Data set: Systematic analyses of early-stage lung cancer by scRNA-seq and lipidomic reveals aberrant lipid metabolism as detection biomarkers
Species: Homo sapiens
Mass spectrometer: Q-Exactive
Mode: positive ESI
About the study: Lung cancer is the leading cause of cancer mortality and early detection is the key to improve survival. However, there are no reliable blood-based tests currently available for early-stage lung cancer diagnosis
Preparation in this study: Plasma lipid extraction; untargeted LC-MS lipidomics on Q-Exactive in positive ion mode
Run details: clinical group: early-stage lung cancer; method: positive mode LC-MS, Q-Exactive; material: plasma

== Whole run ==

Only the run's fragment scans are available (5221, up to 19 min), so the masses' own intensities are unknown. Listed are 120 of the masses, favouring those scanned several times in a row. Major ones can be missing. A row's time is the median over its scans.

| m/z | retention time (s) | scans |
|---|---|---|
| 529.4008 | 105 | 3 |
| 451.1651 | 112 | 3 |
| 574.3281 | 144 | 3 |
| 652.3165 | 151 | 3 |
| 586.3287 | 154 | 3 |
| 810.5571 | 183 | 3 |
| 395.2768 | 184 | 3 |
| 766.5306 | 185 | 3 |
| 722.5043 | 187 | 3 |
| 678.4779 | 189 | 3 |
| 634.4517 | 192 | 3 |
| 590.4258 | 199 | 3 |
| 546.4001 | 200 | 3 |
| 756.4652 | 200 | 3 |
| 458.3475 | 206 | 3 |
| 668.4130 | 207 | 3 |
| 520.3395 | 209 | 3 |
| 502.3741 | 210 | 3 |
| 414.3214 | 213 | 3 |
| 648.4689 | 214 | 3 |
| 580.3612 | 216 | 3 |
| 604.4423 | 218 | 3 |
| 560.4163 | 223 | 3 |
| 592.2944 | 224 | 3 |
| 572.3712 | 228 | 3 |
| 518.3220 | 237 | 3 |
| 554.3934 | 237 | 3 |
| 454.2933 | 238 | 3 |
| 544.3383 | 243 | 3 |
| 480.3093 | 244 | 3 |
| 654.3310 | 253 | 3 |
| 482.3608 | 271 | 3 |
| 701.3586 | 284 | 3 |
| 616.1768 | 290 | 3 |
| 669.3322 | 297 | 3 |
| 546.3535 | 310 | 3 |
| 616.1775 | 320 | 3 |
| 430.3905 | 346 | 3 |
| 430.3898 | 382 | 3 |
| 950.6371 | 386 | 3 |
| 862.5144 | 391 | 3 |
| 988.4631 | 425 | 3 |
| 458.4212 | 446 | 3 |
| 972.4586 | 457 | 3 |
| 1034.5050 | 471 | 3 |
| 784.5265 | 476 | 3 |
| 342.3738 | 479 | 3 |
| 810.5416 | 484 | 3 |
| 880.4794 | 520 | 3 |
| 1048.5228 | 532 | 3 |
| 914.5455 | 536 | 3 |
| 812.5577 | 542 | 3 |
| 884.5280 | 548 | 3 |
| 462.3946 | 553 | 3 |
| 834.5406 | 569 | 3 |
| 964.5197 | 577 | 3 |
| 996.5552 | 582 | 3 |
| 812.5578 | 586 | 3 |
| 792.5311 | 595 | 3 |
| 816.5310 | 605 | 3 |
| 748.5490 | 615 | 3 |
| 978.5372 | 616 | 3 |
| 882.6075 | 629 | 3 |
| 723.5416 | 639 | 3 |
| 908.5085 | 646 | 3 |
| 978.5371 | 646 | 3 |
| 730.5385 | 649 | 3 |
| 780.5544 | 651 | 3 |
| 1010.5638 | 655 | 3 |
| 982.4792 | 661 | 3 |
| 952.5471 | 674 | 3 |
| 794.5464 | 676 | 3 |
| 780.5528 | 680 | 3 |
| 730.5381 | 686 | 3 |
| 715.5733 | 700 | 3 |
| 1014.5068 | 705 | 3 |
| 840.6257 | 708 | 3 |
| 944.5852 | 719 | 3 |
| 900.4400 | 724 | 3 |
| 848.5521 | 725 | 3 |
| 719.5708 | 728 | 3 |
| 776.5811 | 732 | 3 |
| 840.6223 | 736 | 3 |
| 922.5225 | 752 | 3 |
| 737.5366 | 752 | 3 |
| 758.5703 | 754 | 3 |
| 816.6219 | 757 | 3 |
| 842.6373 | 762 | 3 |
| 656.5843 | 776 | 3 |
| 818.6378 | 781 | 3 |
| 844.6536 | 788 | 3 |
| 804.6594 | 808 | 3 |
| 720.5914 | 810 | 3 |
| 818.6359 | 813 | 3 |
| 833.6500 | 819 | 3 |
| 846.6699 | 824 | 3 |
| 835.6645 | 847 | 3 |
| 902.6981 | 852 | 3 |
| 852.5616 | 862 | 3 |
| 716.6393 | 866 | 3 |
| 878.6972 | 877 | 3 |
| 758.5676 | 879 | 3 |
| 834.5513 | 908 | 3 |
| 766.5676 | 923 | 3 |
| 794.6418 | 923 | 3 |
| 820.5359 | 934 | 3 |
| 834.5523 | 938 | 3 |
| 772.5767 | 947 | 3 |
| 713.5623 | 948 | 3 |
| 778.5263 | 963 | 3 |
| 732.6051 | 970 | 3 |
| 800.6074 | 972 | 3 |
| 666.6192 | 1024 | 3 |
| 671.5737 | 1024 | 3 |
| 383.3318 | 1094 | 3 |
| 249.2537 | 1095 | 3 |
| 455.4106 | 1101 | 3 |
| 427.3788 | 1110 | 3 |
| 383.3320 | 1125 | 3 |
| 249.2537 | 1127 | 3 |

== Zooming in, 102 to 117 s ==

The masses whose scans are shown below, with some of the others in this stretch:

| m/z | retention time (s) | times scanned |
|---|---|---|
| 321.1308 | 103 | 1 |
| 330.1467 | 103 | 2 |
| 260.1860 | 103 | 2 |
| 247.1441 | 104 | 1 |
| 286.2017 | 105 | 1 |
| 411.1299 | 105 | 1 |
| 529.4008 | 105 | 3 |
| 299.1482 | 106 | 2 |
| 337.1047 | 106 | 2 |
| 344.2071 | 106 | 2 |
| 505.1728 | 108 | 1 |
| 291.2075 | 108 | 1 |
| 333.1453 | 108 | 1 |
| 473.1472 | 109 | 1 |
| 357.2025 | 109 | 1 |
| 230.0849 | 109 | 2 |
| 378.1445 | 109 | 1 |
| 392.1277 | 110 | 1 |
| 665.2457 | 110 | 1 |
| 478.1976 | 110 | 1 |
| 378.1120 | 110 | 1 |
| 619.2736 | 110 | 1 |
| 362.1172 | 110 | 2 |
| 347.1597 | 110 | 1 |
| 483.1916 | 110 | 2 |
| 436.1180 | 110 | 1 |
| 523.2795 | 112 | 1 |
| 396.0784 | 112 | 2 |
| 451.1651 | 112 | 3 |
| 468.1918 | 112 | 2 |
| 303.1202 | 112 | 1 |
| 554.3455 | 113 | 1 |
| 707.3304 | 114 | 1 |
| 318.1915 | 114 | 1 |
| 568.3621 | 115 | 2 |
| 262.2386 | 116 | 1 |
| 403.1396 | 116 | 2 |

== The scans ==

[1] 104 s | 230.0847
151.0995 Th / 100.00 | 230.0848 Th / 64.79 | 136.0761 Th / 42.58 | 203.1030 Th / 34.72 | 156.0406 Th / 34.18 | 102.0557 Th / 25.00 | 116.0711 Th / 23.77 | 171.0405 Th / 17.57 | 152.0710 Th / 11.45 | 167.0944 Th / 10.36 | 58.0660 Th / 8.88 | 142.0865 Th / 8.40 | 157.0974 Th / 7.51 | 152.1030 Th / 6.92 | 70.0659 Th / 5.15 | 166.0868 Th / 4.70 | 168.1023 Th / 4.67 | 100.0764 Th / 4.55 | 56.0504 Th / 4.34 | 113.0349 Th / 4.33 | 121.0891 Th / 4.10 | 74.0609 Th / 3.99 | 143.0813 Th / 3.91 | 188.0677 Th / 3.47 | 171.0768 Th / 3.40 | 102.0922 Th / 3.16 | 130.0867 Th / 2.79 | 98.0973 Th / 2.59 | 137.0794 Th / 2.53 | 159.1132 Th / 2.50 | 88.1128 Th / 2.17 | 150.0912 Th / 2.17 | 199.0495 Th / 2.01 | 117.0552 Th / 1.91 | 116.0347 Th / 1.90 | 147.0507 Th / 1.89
[M+H]+ of C10H15NO3S; best candidate, uncertain: 4-methoxy-3,5-dimethyl-2-(methylsulfonylmethyl)pyridine, COc1c(C)cnc(CS(C)(=O)=O)c1C. A better scan would help confirm this.
Assigned peaks: 230.0848 C10H16NO3S+ (precursor); 168.1023 C9H14NO2+; 167.0944 C9H13NO2+•; 166.0868 C9H12NO2+; 152.0710 C8H10NO2+; 151.0995 C9H13NO+•; 142.0865 C7H12NO2+; 136.0761 C8H10NO+; 116.0711 C5H10NO2+; 102.0557 C4H8NO2+; 100.0764 C5H10NO+; 70.0659 C4H8N+; 58.0660 C3H8N+; 56.0504 C3H6N+
Possible structures for C10H15NO3S [M+H]+ (probability): 0.62 4-methoxy-3,5-dimethyl-2-(methylsulfonylmethyl)pyridine, COc1c(C)cnc(CS(C)(=O)=O)c1C; 0.38 not listed

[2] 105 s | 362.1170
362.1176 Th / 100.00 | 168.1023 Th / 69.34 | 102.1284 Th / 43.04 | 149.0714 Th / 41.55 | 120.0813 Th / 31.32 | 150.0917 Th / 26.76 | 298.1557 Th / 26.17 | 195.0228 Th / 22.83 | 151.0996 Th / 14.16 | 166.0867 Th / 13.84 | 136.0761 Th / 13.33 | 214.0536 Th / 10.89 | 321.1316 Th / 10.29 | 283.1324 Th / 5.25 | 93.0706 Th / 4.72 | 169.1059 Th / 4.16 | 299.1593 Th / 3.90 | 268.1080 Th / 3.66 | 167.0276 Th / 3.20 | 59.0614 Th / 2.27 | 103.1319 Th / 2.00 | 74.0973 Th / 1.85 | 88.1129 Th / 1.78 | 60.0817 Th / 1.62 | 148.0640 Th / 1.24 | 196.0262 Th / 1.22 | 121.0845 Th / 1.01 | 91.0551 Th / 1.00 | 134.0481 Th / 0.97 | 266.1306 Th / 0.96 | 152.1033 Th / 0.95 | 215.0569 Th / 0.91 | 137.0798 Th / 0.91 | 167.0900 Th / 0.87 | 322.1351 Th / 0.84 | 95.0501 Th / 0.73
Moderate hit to Omeprazole sulfone, COc1ccc2[nH]c(S(=O)(=O)Cc3ncc(C)c(OC)c3C)nc2c1; C17H19N3O4S as [M+H]+. The formula is firmer than the structure.
Assigned peaks: 362.1176 C17H20N3O4S+ (precursor); 298.1557 C17H20N3O2+; 214.0536 C9H12NO3S+; 168.1023 C9H14NO2+; 166.0867 C9H12NO2+; 151.0996 C9H13NO+•; 150.0917 C9H12NO+; 149.0714 C8H9N2O+; 136.0761 C8H10NO+; 120.0813 C8H10N+; 95.0501 C6H7O+; 93.0706 C7H9+; 91.0551 C7H7+

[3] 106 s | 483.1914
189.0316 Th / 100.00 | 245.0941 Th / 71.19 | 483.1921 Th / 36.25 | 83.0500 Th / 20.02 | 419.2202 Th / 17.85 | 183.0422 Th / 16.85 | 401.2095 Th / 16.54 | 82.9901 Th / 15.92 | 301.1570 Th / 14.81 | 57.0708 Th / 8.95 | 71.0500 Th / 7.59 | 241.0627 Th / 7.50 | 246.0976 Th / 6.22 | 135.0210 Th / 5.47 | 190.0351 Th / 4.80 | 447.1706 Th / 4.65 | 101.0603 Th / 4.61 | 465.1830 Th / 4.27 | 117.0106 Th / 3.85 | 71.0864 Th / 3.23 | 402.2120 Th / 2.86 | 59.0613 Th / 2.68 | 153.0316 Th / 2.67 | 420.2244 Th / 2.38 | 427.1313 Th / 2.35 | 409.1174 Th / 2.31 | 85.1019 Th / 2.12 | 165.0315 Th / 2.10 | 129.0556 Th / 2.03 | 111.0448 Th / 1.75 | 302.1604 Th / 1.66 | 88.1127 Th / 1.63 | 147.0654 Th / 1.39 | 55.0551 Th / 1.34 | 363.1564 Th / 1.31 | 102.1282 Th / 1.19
Reads as metal adduct ion.

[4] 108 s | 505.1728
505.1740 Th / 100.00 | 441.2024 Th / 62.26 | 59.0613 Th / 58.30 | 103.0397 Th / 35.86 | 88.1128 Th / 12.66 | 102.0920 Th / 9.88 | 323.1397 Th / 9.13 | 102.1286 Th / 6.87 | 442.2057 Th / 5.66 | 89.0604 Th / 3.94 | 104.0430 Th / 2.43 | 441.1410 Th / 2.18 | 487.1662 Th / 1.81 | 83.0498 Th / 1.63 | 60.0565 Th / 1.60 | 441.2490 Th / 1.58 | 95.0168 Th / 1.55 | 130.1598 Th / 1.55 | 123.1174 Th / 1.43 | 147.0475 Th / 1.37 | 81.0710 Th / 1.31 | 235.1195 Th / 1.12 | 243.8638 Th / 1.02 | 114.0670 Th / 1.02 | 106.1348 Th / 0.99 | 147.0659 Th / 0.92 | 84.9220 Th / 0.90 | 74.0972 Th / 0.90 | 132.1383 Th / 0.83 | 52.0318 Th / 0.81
Small ions: 103.0397 C4H7O3+, 102.1286 C6H16N+, 89.0604 C4H9O2+, 88.1128 C5H14N+, 59.0613 C2H7N2+.

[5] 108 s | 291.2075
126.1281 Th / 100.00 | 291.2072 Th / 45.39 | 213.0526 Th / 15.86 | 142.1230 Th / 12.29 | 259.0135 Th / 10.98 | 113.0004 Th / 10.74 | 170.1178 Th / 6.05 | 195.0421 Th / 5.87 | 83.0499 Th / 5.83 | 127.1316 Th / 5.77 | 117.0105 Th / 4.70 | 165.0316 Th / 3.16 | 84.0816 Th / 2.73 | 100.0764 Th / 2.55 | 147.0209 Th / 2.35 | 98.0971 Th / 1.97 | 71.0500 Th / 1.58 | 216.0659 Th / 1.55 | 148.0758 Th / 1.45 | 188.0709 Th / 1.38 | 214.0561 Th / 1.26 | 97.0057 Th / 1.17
C17H27N2O2+; most likely C17H26N2O2 as [M+H]+. No structure assigned.
Assigned peaks: 291.2072 C17H27N2O2+ (precursor); 170.1178 C9H16NO2+; 142.1230 C8H16NO+; 126.1281 C8H16N+; 83.0499 C5H7O+

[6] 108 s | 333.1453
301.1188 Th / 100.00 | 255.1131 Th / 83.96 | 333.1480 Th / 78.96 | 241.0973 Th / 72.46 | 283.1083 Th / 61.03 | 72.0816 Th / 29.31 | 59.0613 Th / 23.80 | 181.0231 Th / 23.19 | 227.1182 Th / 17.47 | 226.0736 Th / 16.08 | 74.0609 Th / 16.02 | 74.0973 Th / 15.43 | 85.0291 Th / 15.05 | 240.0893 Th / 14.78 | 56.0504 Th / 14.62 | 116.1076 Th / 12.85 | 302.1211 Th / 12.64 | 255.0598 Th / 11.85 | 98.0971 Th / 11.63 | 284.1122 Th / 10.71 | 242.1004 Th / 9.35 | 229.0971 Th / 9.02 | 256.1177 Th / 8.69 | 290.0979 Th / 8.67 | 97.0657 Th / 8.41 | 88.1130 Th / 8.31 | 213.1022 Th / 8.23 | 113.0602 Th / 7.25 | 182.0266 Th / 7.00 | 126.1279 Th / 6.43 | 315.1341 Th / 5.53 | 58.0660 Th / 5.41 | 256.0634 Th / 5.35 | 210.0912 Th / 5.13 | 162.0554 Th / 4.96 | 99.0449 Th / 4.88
C17H21N2O5+; most likely C17H20N2O5 as [M+H]+. No structure assigned.
Assigned peaks: 333.1480 C17H21N2O5+ (precursor); 315.1341 C17H19N2O4+; 301.1188 C16H17N2O4+; 283.1083 C16H15N2O3+; 255.1131 C15H15N2O2+; 241.0973 C14H13N2O2+; 240.0893 C11H14NO5+; 229.0971 C13H13N2O2+; 227.1182 C14H15N2O+; 226.0736 C10H12NO5+; 213.1022 C13H13N2O+; 210.0912 C14H12NO+; 162.0554 C9H8NO2+; 126.1279 C8H16N+; 116.1076 C6H14NO+; 113.0602 C6H9O2+; 99.0449 C5H7O2+; 98.0971 C6H12N+; 97.0657 C6H9O+; 88.1130 C5H14N+; 85.0291 C4H5O2+; 74.0973 C4H12N+; 74.0609 C3H8NO+; 72.0816 C4H10N+; 59.0613 C2H7N2+; 58.0660 C3H8N+; 56.0504 C3H6N+

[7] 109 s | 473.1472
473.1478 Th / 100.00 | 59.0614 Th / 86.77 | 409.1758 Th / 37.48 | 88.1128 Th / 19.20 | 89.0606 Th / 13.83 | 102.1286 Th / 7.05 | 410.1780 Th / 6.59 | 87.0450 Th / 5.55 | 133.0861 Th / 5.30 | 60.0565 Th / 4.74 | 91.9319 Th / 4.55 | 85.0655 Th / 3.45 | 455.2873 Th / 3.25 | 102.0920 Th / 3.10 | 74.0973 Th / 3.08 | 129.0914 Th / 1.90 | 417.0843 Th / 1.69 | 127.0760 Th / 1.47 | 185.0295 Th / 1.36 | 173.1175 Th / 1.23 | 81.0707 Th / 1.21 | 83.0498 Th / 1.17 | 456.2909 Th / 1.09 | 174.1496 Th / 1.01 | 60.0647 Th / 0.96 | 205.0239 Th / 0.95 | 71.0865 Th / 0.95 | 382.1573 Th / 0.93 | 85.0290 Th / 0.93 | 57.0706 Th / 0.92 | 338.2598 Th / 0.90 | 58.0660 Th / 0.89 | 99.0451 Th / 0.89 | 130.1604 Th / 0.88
Small ions: 102.1286 C6H16N+, 89.0606 C4H9O2+, 88.1128 C5H14N+, 87.0450 C4H7O2+, 59.0614 C2H7N2+.

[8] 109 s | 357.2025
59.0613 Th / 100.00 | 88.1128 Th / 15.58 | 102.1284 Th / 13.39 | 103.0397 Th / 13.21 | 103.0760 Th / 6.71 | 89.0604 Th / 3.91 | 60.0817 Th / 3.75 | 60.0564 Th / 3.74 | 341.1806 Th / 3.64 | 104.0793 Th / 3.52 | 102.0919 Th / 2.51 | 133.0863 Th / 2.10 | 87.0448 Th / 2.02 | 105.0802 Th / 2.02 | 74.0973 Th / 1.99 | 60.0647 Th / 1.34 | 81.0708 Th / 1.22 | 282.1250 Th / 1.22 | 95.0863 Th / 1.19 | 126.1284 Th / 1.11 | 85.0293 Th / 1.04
Best ion formula, uncertain: C17H29N2O6+. Another ion of the same compound would help confirm this.
Assigned peaks: 103.0760 C5H11O2+; 103.0397 C4H7O3+; 102.1284 C6H16N+; 88.1128 C5H14N+; 59.0613 C2H7N2+

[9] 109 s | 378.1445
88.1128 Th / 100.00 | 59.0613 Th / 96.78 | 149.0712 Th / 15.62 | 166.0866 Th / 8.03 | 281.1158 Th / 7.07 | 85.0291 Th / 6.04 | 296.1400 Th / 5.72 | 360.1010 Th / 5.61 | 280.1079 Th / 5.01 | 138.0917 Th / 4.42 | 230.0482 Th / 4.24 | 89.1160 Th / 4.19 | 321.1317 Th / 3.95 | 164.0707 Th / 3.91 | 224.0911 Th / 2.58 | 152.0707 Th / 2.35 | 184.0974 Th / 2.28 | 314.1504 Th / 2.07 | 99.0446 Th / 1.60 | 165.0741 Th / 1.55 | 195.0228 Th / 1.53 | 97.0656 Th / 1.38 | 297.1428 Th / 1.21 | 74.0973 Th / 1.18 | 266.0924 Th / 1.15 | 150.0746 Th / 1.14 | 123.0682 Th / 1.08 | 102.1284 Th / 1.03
Ranked ion formulas (unconfirmed): C21H20N3O4+ 0.51. If right, neutral C21H19N3O4, [M+H]+. Under C21H20N3O4+: assigned ions: 296.1400 C17H18N3O2+, 280.1079 C16H14N3O2+, 166.0866 C9H12NO2+, 149.0712 C8H9N2O+, 138.0917 C8H12NO+, 85.0291 C4H5O2+, 59.0613 C2H7N2+.

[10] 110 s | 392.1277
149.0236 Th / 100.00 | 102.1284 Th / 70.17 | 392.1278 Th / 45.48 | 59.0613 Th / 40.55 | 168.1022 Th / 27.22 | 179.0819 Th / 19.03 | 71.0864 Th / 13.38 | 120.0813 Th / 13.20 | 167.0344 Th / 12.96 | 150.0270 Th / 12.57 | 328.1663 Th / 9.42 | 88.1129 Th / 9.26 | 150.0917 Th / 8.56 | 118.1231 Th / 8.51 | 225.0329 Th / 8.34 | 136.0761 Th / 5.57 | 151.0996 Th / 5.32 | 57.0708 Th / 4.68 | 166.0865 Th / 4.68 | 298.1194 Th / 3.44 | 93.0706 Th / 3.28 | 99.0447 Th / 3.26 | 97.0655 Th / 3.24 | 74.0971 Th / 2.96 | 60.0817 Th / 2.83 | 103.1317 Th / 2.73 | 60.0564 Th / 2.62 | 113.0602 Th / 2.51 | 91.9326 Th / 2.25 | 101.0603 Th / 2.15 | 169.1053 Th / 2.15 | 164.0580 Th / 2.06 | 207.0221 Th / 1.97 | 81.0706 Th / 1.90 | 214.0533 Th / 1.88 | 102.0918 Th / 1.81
Ranked ion formulas (unconfirmed): C18H22N3O5S+ 0.77. If right, neutral C18H21N3O5S, [M+H]+. Under C18H22N3O5S+: fragments: 328.1663 C18H22N3O3+, 225.0329 C9H9N2O3S+, 179.0819 C9H11N2O2+, 168.1022 C9H14NO2+, 167.0344 C8H7O4+, 166.0865 C9H12NO2+, 150.0917 C9H12NO+, 149.0236 C8H5O3+, 136.0761 C8H10NO+, 120.0813 C8H10N+, 118.1231 C6H16NO+, 102.1284 C6H16N+, 88.1129 C5H14N+, 71.0864 C5H11+, 59.0613 C2H7N2+, 57.0708 C4H9+.

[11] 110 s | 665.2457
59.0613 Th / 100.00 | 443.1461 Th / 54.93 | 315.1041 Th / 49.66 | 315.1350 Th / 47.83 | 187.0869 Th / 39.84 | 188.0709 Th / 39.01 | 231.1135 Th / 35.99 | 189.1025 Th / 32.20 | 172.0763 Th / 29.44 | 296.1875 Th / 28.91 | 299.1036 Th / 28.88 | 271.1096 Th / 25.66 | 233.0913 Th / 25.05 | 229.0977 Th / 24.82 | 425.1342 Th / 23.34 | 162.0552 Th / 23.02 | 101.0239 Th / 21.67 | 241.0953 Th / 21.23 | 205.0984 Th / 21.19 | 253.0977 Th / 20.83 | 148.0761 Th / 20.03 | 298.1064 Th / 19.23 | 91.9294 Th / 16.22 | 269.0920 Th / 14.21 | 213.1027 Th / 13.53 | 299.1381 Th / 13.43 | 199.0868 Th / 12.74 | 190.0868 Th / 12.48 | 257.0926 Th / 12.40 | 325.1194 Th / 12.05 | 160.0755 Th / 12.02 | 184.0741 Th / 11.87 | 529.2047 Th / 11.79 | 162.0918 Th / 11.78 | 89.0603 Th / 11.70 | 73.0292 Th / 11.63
Small ions: 101.0239 C4H5O3+, 89.0603 C4H9O2+, 73.0292 C3H5O2+, 59.0613 C2H7N2+.

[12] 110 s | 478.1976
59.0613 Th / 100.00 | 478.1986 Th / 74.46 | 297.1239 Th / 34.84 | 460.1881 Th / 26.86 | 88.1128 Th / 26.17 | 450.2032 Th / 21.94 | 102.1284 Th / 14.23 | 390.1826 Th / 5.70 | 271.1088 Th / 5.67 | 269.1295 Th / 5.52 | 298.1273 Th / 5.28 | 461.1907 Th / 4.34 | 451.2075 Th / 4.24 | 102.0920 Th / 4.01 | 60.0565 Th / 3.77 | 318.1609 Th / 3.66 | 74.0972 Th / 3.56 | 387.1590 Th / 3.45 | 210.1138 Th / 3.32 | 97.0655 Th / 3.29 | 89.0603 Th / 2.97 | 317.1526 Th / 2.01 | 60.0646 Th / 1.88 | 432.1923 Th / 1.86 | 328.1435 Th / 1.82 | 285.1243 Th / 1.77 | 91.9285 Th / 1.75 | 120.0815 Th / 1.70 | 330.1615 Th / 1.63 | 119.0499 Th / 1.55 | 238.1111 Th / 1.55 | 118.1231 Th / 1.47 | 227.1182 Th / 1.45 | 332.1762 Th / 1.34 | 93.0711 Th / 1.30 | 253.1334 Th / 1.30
Best ion formula, uncertain: C26H28N3O6+. A better scan would help confirm this.
Assigned peaks: 478.1986 C26H28N3O6+ (precursor); 460.1881 C26H26N3O5+; 450.2032 C25H28N3O5+; 390.1826 C23H24N3O3+; 297.1239 C17H17N2O3+; 271.1088 C15H15N2O3+; 269.1295 C16H17N2O2+; 102.1284 C6H16N+; 102.0920 C5H12NO+; 88.1128 C5H14N+; 59.0613 C2H7N2+

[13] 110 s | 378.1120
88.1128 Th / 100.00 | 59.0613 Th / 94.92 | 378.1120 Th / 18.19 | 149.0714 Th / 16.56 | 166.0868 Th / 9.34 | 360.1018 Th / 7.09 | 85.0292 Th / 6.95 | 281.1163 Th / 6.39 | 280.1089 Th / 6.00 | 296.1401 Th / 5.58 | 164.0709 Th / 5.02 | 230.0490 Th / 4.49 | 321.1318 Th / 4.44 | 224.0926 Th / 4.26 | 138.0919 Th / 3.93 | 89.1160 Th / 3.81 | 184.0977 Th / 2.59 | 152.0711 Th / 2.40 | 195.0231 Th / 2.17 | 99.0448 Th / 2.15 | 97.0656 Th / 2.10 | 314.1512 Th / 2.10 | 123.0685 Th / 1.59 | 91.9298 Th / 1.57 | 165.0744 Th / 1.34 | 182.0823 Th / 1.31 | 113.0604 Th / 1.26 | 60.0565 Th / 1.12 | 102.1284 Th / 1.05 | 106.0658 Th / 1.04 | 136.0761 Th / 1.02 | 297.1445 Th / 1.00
[M+H]+ of C17H19N3O5S; a weak lead is COc1ccc2nc(S(=O)(=O)Cc3ncc(CO)c(OC)c3C)[nH]c2c1 or something close to it. Likely class: Benzimidazoles.
Assigned peaks: 378.1120 C17H20N3O5S+ (precursor); 360.1018 C17H18N3O4S+; 296.1401 C17H18N3O2+; 281.1163 C13H17N2O5+; 280.1089 C16H14N3O2+; 230.0490 C9H12NO4S+; 224.0926 C11H14NO4+; 166.0868 C9H12NO2+; 164.0709 C9H10NO2+; 149.0714 C8H9N2O+; 88.1128 C5H14N+; 85.0292 C4H5O2+; 59.0613 C2H7N2+
Possible structures for C17H19N3O5S [M+H]+ (probability): 0.12 COc1ccc2nc(S(=O)(=O)Cc3ncc(CO)c(OC)c3C)[nH]c2c1; 0.88 not listed

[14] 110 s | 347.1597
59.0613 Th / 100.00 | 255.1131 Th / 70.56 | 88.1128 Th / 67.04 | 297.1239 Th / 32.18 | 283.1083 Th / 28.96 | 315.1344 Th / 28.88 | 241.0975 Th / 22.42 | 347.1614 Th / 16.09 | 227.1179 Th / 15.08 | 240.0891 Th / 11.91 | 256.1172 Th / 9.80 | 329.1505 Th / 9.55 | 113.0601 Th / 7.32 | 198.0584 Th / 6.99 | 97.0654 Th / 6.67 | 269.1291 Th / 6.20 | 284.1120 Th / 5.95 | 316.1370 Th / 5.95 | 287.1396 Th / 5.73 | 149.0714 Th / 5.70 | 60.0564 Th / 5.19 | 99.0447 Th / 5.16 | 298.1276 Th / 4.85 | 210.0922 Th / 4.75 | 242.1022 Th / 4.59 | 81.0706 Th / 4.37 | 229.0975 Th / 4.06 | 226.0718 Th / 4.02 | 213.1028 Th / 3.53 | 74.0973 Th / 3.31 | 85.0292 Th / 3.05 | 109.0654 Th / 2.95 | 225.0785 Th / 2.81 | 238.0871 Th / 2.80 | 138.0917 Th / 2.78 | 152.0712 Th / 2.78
C18H23N2O5+; most likely C18H22N2O5 as [M+H]+. No structure assigned. A better scan would help confirm this.
Assigned peaks: 347.1614 C18H23N2O5+ (precursor); 329.1505 C18H21N2O4+; 315.1344 C17H19N2O4+; 297.1239 C17H17N2O3+; 287.1396 C16H19N2O3+; 283.1083 C16H15N2O3+; 269.1291 C16H17N2O2+; 255.1131 C15H15N2O2+; 241.0975 C14H13N2O2+; 240.0891 C11H14NO5+; 229.0975 C13H13N2O2+; 227.1179 C14H15N2O+; 226.0718 C10H12NO5+; 210.0922 C14H12NO+; 149.0714 C8H9N2O+; 113.0601 C6H9O2+; 99.0447 C5H7O2+; 97.0654 C6H9O+; 88.1128 C5H14N+; 81.0706 C6H9+; 59.0613 C2H7N2+

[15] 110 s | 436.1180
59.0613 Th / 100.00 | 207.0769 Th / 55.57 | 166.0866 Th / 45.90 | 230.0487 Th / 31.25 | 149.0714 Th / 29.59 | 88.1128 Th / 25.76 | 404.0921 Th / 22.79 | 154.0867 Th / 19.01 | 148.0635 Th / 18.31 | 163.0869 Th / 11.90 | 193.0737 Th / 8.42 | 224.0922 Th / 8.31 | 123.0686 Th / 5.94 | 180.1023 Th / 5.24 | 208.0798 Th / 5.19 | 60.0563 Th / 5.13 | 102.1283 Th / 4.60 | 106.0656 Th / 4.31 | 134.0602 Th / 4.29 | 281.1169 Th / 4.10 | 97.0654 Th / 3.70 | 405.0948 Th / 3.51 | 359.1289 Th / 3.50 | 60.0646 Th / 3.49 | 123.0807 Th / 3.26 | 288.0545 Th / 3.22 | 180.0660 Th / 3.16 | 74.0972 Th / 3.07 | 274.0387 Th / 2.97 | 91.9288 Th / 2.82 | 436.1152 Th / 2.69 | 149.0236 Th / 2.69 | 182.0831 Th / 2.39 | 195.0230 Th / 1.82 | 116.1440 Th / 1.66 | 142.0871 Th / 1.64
Ranked ion formulas (unconfirmed): C19H22N3O7S+ 0.52. If right, neutral C19H21N3O7S, [M+H]+. Under C19H22N3O7S+: fragments: 404.0921 C18H18N3O6S+, 230.0487 C9H12NO4S+, 224.0922 C11H14NO4+, 207.0769 C10H11N2O3+, 180.1023 C10H14NO2+, 166.0866 C9H12NO2+, 163.0869 C9H11N2O+, 154.0867 C8H12NO2+, 149.0714 C8H9N2O+, 134.0602 C8H8NO+, 106.0656 C7H8N+, 88.1128 C5H14N+, 59.0613 C2H7N2+. Mass differences fit CH4O to 404.0921.

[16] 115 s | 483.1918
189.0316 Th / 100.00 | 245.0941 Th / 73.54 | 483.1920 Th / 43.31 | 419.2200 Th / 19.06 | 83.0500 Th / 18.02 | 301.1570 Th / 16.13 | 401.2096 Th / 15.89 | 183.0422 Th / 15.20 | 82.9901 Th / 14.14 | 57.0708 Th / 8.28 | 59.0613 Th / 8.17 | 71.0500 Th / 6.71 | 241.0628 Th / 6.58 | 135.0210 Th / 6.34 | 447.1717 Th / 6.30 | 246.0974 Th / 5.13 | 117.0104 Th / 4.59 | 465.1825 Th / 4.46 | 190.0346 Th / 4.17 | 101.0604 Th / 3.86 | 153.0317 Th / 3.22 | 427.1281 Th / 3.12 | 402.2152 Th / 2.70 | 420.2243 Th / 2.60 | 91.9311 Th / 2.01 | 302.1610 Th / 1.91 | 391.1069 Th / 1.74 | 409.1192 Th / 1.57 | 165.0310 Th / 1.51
Reads as metal adduct ion.

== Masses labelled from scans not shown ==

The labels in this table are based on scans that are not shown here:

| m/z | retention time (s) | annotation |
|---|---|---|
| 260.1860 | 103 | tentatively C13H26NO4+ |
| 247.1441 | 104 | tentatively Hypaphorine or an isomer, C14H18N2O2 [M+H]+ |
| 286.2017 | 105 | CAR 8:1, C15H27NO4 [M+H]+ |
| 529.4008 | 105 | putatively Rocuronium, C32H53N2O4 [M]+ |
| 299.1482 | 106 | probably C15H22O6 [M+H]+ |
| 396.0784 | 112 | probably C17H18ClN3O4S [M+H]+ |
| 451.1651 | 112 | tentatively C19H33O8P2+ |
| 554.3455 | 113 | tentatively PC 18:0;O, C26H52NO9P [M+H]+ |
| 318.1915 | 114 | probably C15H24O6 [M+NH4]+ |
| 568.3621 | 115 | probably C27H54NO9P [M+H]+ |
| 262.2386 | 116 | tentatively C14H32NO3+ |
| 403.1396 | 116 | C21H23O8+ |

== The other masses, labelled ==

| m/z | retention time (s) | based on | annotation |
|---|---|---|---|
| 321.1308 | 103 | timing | probably [M+Na]+ of the molecule that gives 299.1482 (C15H22O6) |
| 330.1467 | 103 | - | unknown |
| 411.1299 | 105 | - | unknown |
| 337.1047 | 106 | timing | probably [M+K]+ of the molecule that gives 299.1482 (C15H22O6) |
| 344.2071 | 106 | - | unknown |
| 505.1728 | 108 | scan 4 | unknown |
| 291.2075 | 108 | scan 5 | probably C17H26N2O2 [M+H]+ |
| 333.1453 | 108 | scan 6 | probably C17H20N2O5 [M+H]+ |
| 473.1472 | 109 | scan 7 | unknown |
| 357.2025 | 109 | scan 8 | tentatively C17H29N2O6+ |
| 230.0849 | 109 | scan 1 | tentatively 4-methoxy-3,5-dimethyl-2-(methylsulfonylmethyl)pyridine, C10H15NO3S [M+H]+ |
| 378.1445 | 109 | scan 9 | unknown |
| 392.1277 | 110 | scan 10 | unknown |
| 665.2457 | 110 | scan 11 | unknown |
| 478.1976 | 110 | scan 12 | tentatively C26H28N3O6+ |
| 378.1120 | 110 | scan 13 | tentatively COc1ccc2nc(S(=O)(=O)Cc3ncc(CO)c(OC)c3C)[nH]c2c1 or an isomer, C17H19N3O5S [M+H]+ |
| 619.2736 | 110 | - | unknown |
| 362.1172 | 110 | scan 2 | tentatively Omeprazole sulfone or an isomer, C17H19N3O4S [M+H]+ |
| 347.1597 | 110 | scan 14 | probably C18H22N2O5 [M+H]+ |
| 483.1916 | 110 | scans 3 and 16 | probably a metal adduct ion |
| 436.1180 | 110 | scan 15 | unknown |
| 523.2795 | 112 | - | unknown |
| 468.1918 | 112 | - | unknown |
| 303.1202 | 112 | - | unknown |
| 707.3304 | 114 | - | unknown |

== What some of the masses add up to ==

- At 106 s, 3 masses probably come from one molecule, C15H22O6: 299.1482 [M+H]+, 321.1308 [M+Na]+ and 337.1047 [M+K]+.